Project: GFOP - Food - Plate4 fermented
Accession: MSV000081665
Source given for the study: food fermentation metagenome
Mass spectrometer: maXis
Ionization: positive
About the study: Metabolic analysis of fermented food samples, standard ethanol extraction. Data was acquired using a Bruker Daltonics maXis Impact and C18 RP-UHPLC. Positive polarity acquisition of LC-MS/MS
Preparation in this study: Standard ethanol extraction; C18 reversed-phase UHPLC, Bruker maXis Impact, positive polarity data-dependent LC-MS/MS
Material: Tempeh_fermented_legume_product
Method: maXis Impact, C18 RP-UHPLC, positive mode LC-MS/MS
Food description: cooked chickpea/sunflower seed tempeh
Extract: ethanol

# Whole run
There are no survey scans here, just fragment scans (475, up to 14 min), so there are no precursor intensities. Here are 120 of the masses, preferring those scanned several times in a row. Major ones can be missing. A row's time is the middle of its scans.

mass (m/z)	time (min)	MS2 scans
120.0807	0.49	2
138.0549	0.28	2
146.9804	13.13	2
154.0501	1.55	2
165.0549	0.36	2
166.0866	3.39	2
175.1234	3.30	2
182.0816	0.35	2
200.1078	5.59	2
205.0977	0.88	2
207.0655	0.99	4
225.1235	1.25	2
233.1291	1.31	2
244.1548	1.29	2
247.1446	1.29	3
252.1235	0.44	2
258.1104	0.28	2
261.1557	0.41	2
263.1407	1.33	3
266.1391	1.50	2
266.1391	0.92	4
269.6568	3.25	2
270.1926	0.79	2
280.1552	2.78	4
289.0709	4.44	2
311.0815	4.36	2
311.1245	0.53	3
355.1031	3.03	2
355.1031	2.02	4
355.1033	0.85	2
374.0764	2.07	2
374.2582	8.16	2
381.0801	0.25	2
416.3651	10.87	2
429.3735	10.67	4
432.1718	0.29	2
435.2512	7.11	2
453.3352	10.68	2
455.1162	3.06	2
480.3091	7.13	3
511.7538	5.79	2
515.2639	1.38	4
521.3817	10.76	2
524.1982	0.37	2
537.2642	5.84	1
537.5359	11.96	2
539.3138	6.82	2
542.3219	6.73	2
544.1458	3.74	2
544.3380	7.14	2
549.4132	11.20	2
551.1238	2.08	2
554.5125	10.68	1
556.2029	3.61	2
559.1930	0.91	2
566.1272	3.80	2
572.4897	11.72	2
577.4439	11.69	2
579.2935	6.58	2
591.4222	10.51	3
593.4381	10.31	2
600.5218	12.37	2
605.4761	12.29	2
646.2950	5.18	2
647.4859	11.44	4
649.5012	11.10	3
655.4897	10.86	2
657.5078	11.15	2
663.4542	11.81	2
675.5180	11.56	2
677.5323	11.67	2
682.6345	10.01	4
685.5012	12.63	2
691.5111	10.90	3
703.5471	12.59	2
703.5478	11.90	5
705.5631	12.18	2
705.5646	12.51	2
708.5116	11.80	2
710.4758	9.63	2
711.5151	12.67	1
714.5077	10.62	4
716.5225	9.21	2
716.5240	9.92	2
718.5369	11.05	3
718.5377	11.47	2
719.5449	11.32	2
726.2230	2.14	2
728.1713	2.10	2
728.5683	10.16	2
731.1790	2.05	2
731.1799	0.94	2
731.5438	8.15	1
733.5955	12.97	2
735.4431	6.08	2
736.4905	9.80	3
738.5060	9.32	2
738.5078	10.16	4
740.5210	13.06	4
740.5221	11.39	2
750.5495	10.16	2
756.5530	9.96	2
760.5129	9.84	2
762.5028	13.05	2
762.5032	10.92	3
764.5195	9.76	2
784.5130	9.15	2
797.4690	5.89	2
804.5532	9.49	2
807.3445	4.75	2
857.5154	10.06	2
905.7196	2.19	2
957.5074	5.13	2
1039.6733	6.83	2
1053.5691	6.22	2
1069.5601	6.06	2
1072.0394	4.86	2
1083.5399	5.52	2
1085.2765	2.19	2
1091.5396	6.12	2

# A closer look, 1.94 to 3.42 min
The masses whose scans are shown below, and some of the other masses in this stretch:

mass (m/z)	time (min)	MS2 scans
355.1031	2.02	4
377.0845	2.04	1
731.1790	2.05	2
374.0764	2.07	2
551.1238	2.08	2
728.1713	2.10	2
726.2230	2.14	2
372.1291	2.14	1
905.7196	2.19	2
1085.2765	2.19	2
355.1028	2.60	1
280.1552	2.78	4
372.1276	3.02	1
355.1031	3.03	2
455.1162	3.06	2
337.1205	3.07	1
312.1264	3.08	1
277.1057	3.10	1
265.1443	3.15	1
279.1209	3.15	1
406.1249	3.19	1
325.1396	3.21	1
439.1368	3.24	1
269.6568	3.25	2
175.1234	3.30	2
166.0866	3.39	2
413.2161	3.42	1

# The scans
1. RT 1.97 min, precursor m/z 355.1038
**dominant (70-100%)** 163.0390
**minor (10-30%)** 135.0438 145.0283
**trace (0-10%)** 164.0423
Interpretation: [M+H]+ of Chlorogenic Acid (C16H18O9); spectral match. O=C(C=Cc1ccc(O)c(O)c1)OC1CC(O)(C(=O)O)CC(O)C1O Could also be Cryptochlorogenic acid (O=C(C=Cc1ccc(O)c(O)c1)OC1C(O)CC(O)(C(=O)O)CC1O). (Organic oxygen compounds / Organooxygen compounds).
Assigned peaks: 135.0438: C8H7O2+ | 145.0283: C9H5O2+ | 163.0390: C9H7O3+

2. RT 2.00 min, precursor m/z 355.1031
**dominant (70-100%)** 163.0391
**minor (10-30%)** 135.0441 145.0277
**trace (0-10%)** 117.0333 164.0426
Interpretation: Level 2: Chlorogenic Acid | C16H18O9 | [M+H]+ | O=C(C=Cc1ccc(O)c(O)c1)OC1CC(O)(C(=O)O)CC(O)C1O The isomer Cryptochlorogenic acid (O=C(C=Cc1ccc(O)c(O)c1)OC1C(O)CC(O)(C(=O)O)CC1O) fits about as well. Compound class: Organooxygen compounds.
Assigned peaks: 117.0333: C8H5O+ | 135.0441: C8H7O2+ | 145.0277: C9H5O2+ | 163.0391: C9H7O3+

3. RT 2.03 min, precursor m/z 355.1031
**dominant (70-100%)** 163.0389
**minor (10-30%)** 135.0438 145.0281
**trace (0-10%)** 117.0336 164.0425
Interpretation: [M+H]+, C16H18O9, O=C(C=Cc1ccc(O)c(O)c1)OC1CC(O)(C(=O)O)CC(O)C1O, Chlorogenic Acid [level 2] Ambiguous: Cryptochlorogenic acid (O=C(C=Cc1ccc(O)c(O)c1)OC1C(O)CC(O)(C(=O)O)CC1O) fits too. (Organic oxygen compounds > Organooxygen compounds).
Assigned peaks: 117.0336: C8H5O+ | 135.0438: C8H7O2+ | 145.0281: C9H5O2+ | 163.0389: C9H7O3+

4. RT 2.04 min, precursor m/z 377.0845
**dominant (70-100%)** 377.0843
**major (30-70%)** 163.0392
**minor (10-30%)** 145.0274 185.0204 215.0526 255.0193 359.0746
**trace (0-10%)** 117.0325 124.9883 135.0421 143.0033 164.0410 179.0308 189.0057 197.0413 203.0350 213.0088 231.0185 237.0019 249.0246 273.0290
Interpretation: Comes out with scan 1, and the two masses fit one molecule, C16H18O9, as [M+H]+ there and [M+Na]+ here. Tentatively Chlorogenic Acid, O=C(C=Cc1ccc(O)c(O)c1)OC1CC(O)(C(=O)O)CC(O)C1O (C16H18O9, [M+Na]+). (p = 0.56).
Assigned peaks: 135.0421: C6H8NaO2+ | 163.0392: C9H7O3+ | 179.0308: C7H8NaO4+ | 185.0204: C9H6NaO3+ | 197.0413: C7H10NaO5+ | 215.0526: C7H12NaO6+ | 249.0246: C8H9O9+ | 359.0746: C16H16NaO8+ | 377.0843: precursor
Chance of each structure for C16H18O9 [M+Na]+: Chlorogenic Acid, O=C(C=Cc1ccc(O)c(O)c1)OC1CC(O)(C(=O)O)CC(O)C1O (0.56) | Cryptochlorogenic acid, O=C(C=Cc1ccc(O)c(O)c1)OC1C(O)CC(O)(C(=O)O)CC1O (0.13) | 1-Caffeoylquinic acid, O=C(C=Cc1ccc(O)c(O)c1)OC1(C(=O)O)CC(O)C(O)C(O)C1 (0.05) | none of these (0.26)

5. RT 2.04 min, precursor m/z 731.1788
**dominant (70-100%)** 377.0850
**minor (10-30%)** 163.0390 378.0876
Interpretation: Elutes with scan 1, and the two masses fit one molecule, C16H18O9, as [M+H]+ there and [2M+Na]+ here. The ion is then C32H36NaO18+.
Assigned peaks: 163.0390: C9H7O3+ | 377.0850: C16H18NaO9+

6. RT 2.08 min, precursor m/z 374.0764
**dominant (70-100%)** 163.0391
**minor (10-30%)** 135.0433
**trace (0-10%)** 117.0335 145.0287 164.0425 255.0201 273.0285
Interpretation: Unassigned.

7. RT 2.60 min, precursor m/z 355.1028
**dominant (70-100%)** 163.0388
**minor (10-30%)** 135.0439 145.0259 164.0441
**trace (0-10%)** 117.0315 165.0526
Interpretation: Neutral formula C16H18O9 ([M+H]+); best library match Chlorogenic Acid, SMILES O=C(C=Cc1ccc(O)c(O)c1)OC1CC(O)(C(=O)O)CC(O)C1O. The isomer Cryptochlorogenic acid (O=C(C=Cc1ccc(O)c(O)c1)OC1C(O)CC(O)(C(=O)O)CC1O) fits about as well. Belongs to Organic oxygen compounds > Organooxygen compounds.
Assigned peaks: 135.0439: C8H7O2+ | 163.0388: C9H7O3+

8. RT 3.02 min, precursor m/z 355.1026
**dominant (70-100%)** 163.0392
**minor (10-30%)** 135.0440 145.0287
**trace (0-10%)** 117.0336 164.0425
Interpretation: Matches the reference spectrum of Chlorogenic Acid. Formula C16H18O9, ion [M+H]+, structure O=C(C=Cc1ccc(O)c(O)c1)OC1CC(O)(C(=O)O)CC(O)C1O. Could also be Cryptochlorogenic acid (O=C(C=Cc1ccc(O)c(O)c1)OC1C(O)CC(O)(C(=O)O)CC1O). Class: Organooxygen compounds.
Assigned peaks: 117.0336: C8H5O+ | 135.0440: C8H7O2+ | 145.0287: C9H5O2+ | 163.0392: C9H7O3+

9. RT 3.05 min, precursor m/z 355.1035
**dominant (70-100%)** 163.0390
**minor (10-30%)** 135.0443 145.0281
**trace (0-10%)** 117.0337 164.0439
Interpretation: [M+H]+, C16H18O9, O=C(C=Cc1ccc(O)c(O)c1)OC1CC(O)(C(=O)O)CC(O)C1O, Chlorogenic Acid [level 2] Could also be Cryptochlorogenic acid (O=C(C=Cc1ccc(O)c(O)c1)OC1C(O)CC(O)(C(=O)O)CC1O). Class: Organic oxygen compounds > Organooxygen compounds.
Assigned peaks: 117.0337: C8H5O+ | 135.0443: C8H7O2+ | 145.0281: C9H5O2+ | 163.0390: C9H7O3+

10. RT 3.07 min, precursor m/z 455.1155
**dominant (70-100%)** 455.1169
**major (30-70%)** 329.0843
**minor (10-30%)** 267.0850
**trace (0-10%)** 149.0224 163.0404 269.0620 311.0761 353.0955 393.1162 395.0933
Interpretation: [M+Na]+ of C18H24O12. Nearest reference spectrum Licoagroside B, Cc1occc(=O)c1OC1OC(COC(=O)CC(C)(O)CC(=O)O)C(O)C(O)C1O; the fit is partial, so an isomer is as likely. Class: Lipids and lipid-like molecules > Saccharolipids.
Assigned peaks: 149.0224: C8H5O3+ | 267.0850: C11H16NaO6+ | 311.0761: C14H15O8+ | 329.0843: C12H18NaO9+ | 393.1162: C17H22NaO9+ | 395.0933: C16H20NaO10+ | 455.1169: precursor

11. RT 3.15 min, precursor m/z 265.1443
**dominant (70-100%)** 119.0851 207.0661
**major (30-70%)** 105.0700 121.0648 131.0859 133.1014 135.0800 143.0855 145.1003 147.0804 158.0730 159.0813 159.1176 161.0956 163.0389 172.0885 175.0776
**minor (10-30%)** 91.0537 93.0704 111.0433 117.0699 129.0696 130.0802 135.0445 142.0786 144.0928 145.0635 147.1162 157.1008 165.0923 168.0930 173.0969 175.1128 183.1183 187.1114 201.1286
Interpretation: Likely formula C15H20O4 ([M+H]+, ion C15H21O4+). (p = 0.82). Likely class: Prenol lipids.
Assigned peaks: 91.0537: C7H7+ | 93.0704: C7H9+ | 105.0700: C8H9+ | 111.0433: C6H7O2+ | 117.0699: C9H9+ | 119.0851: C9H11+ | 121.0648: C8H9O+ | 129.0696: C10H9+ | 131.0859: C10H11+ | 133.1014: C10H13+ | 135.0445: C8H7O2+ | 135.0800: C9H11O+ | 142.0786: C11H10+• | 143.0855: C11H11+ | 144.0928: C11H12+• | 145.1003: C11H13+ | 147.0804: C10H11O+ | 147.1162: C11H15+ | 157.1008: C12H13+ | 158.0730: C11H10O+• | 159.0813: C11H11O+ | 159.1176: C12H15+ | 161.0956: C11H13O+ | 163.0389: C9H7O3+ | 168.0930: C13H12+• | 172.0885: C12H12O+• | 173.0969: C12H13O+ | 187.1114: C13H15O+ | 207.0661: C11H11O4+

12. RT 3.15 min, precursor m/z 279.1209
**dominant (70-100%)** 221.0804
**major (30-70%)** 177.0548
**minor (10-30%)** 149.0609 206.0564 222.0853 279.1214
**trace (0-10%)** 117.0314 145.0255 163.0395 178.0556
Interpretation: Best ion formula, uncertain: C13H20NaO5+.

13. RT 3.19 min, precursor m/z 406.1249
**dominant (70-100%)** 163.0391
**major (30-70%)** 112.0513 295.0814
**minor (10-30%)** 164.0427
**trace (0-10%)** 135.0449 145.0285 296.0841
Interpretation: Best ion formula, uncertain: C18H20N3O8+. (p = 0.63). Likely class: Pyrimidine nucleosides.
Assigned peaks: 112.0513: C4H6N3O+ | 135.0449: C8H7O2+ | 145.0285: C9H5O2+ | 163.0391: C9H7O3+ | 295.0814: C14H15O7+

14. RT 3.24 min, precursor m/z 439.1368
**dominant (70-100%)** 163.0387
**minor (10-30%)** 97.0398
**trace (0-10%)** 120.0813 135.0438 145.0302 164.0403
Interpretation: Formula candidates: C23H24ClN4OS+ 0.13. Small ions: 97.0398 C4H5N2O+.

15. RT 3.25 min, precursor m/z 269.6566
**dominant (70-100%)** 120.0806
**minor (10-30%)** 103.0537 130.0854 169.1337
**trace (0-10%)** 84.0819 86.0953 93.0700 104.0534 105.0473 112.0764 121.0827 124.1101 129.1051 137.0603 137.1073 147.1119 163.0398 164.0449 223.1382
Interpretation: No annotation.

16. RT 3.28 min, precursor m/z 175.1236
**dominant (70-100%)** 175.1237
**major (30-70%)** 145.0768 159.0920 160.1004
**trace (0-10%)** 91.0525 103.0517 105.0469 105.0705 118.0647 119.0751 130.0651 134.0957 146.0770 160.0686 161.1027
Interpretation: Best ion formula, uncertain: C11H15N2+. The call may need more than this one scan. (p = 0.77).
Assigned peaks: 105.0705: C8H9+ | 130.0651: C9H8N+ | 134.0957: C9H12N+ | 145.0768: C9H9N2+ | 159.0920: C10H11N2+ | 160.1004: C10H12N2+• | 175.1237: precursor
Chance of each structure for C11H14N2 [M+H]+: 1,2,5,6-tetramethylbenzimidazole, Cc1cc2nc(C)n(C)c2cc1C (0.17) | none of these (0.83)

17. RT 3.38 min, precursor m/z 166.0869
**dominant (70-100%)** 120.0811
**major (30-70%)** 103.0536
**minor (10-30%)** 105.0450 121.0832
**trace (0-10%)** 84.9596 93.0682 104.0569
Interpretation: C9H11NO2, seen as [M+H]+; assigned to Phenylalanine, NC(Cc1ccccc1)C(=O)O. (p = 0.92). Likely class: Carboxylic acids and derivatives.
Assigned peaks: 103.0536: C8H7+ | 120.0811: C8H10N+ phenylalanine immonium
Chance of each structure for C9H11NO2 [M+H]+: Phenylalanine, NC(Cc1ccccc1)C(=O)O (0.92) | none of these (0.08)

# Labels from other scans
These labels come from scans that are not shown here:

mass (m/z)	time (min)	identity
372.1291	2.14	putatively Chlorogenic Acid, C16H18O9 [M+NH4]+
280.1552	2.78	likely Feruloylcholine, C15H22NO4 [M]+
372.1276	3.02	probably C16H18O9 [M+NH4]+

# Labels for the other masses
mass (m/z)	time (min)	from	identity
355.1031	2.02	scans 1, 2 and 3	putatively Chlorogenic Acid or an isomer, C16H18O9 [M+H]+
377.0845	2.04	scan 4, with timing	probably [M+Na]+ of the molecule that gives 355.1031 (putatively Chlorogenic Acid or an isomer)
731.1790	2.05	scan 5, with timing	probably [2M+Na]+ of the molecule that gives 355.1031 (putatively Chlorogenic Acid or an isomer)
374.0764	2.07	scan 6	unlabelled
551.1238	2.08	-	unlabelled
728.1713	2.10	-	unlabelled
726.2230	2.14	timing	probably [2M+NH4]+ of the molecule that gives 372.1291 (putatively Chlorogenic Acid)
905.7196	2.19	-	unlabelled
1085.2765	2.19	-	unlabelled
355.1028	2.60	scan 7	putatively Chlorogenic Acid or an isomer, C16H18O9 [M+H]+
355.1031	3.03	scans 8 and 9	putatively Chlorogenic Acid or an isomer, C16H18O9 [M+H]+
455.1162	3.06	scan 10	tentatively Licoagroside B or an isomer, C18H24O12 [M+Na]+
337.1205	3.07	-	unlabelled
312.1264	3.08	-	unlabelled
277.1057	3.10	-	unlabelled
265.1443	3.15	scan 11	probably C15H20O4 [M+H]+
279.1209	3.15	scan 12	tentatively C13H20NaO5+
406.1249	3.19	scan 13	tentatively C18H20N3O8+
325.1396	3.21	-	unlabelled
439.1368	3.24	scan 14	unlabelled
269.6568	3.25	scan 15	unlabelled
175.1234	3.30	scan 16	tentatively C11H15N2+
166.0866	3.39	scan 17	Phenylalanine, C9H11NO2 [M+H]+
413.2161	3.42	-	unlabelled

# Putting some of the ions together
- At 2.02 min, 3 masses probably come from one molecule, putatively Chlorogenic Acid or an isomer (C16H18O9): 355.1031 [M+H]+, 377.0845 [M+Na]+ and 731.1790 [2M+Na]+.
- At 2.14 min, 2 masses probably come from one molecule, putatively Chlorogenic Acid (C16H18O9): 372.1291 [M+NH4]+ and 726.2230 [2M+NH4]+.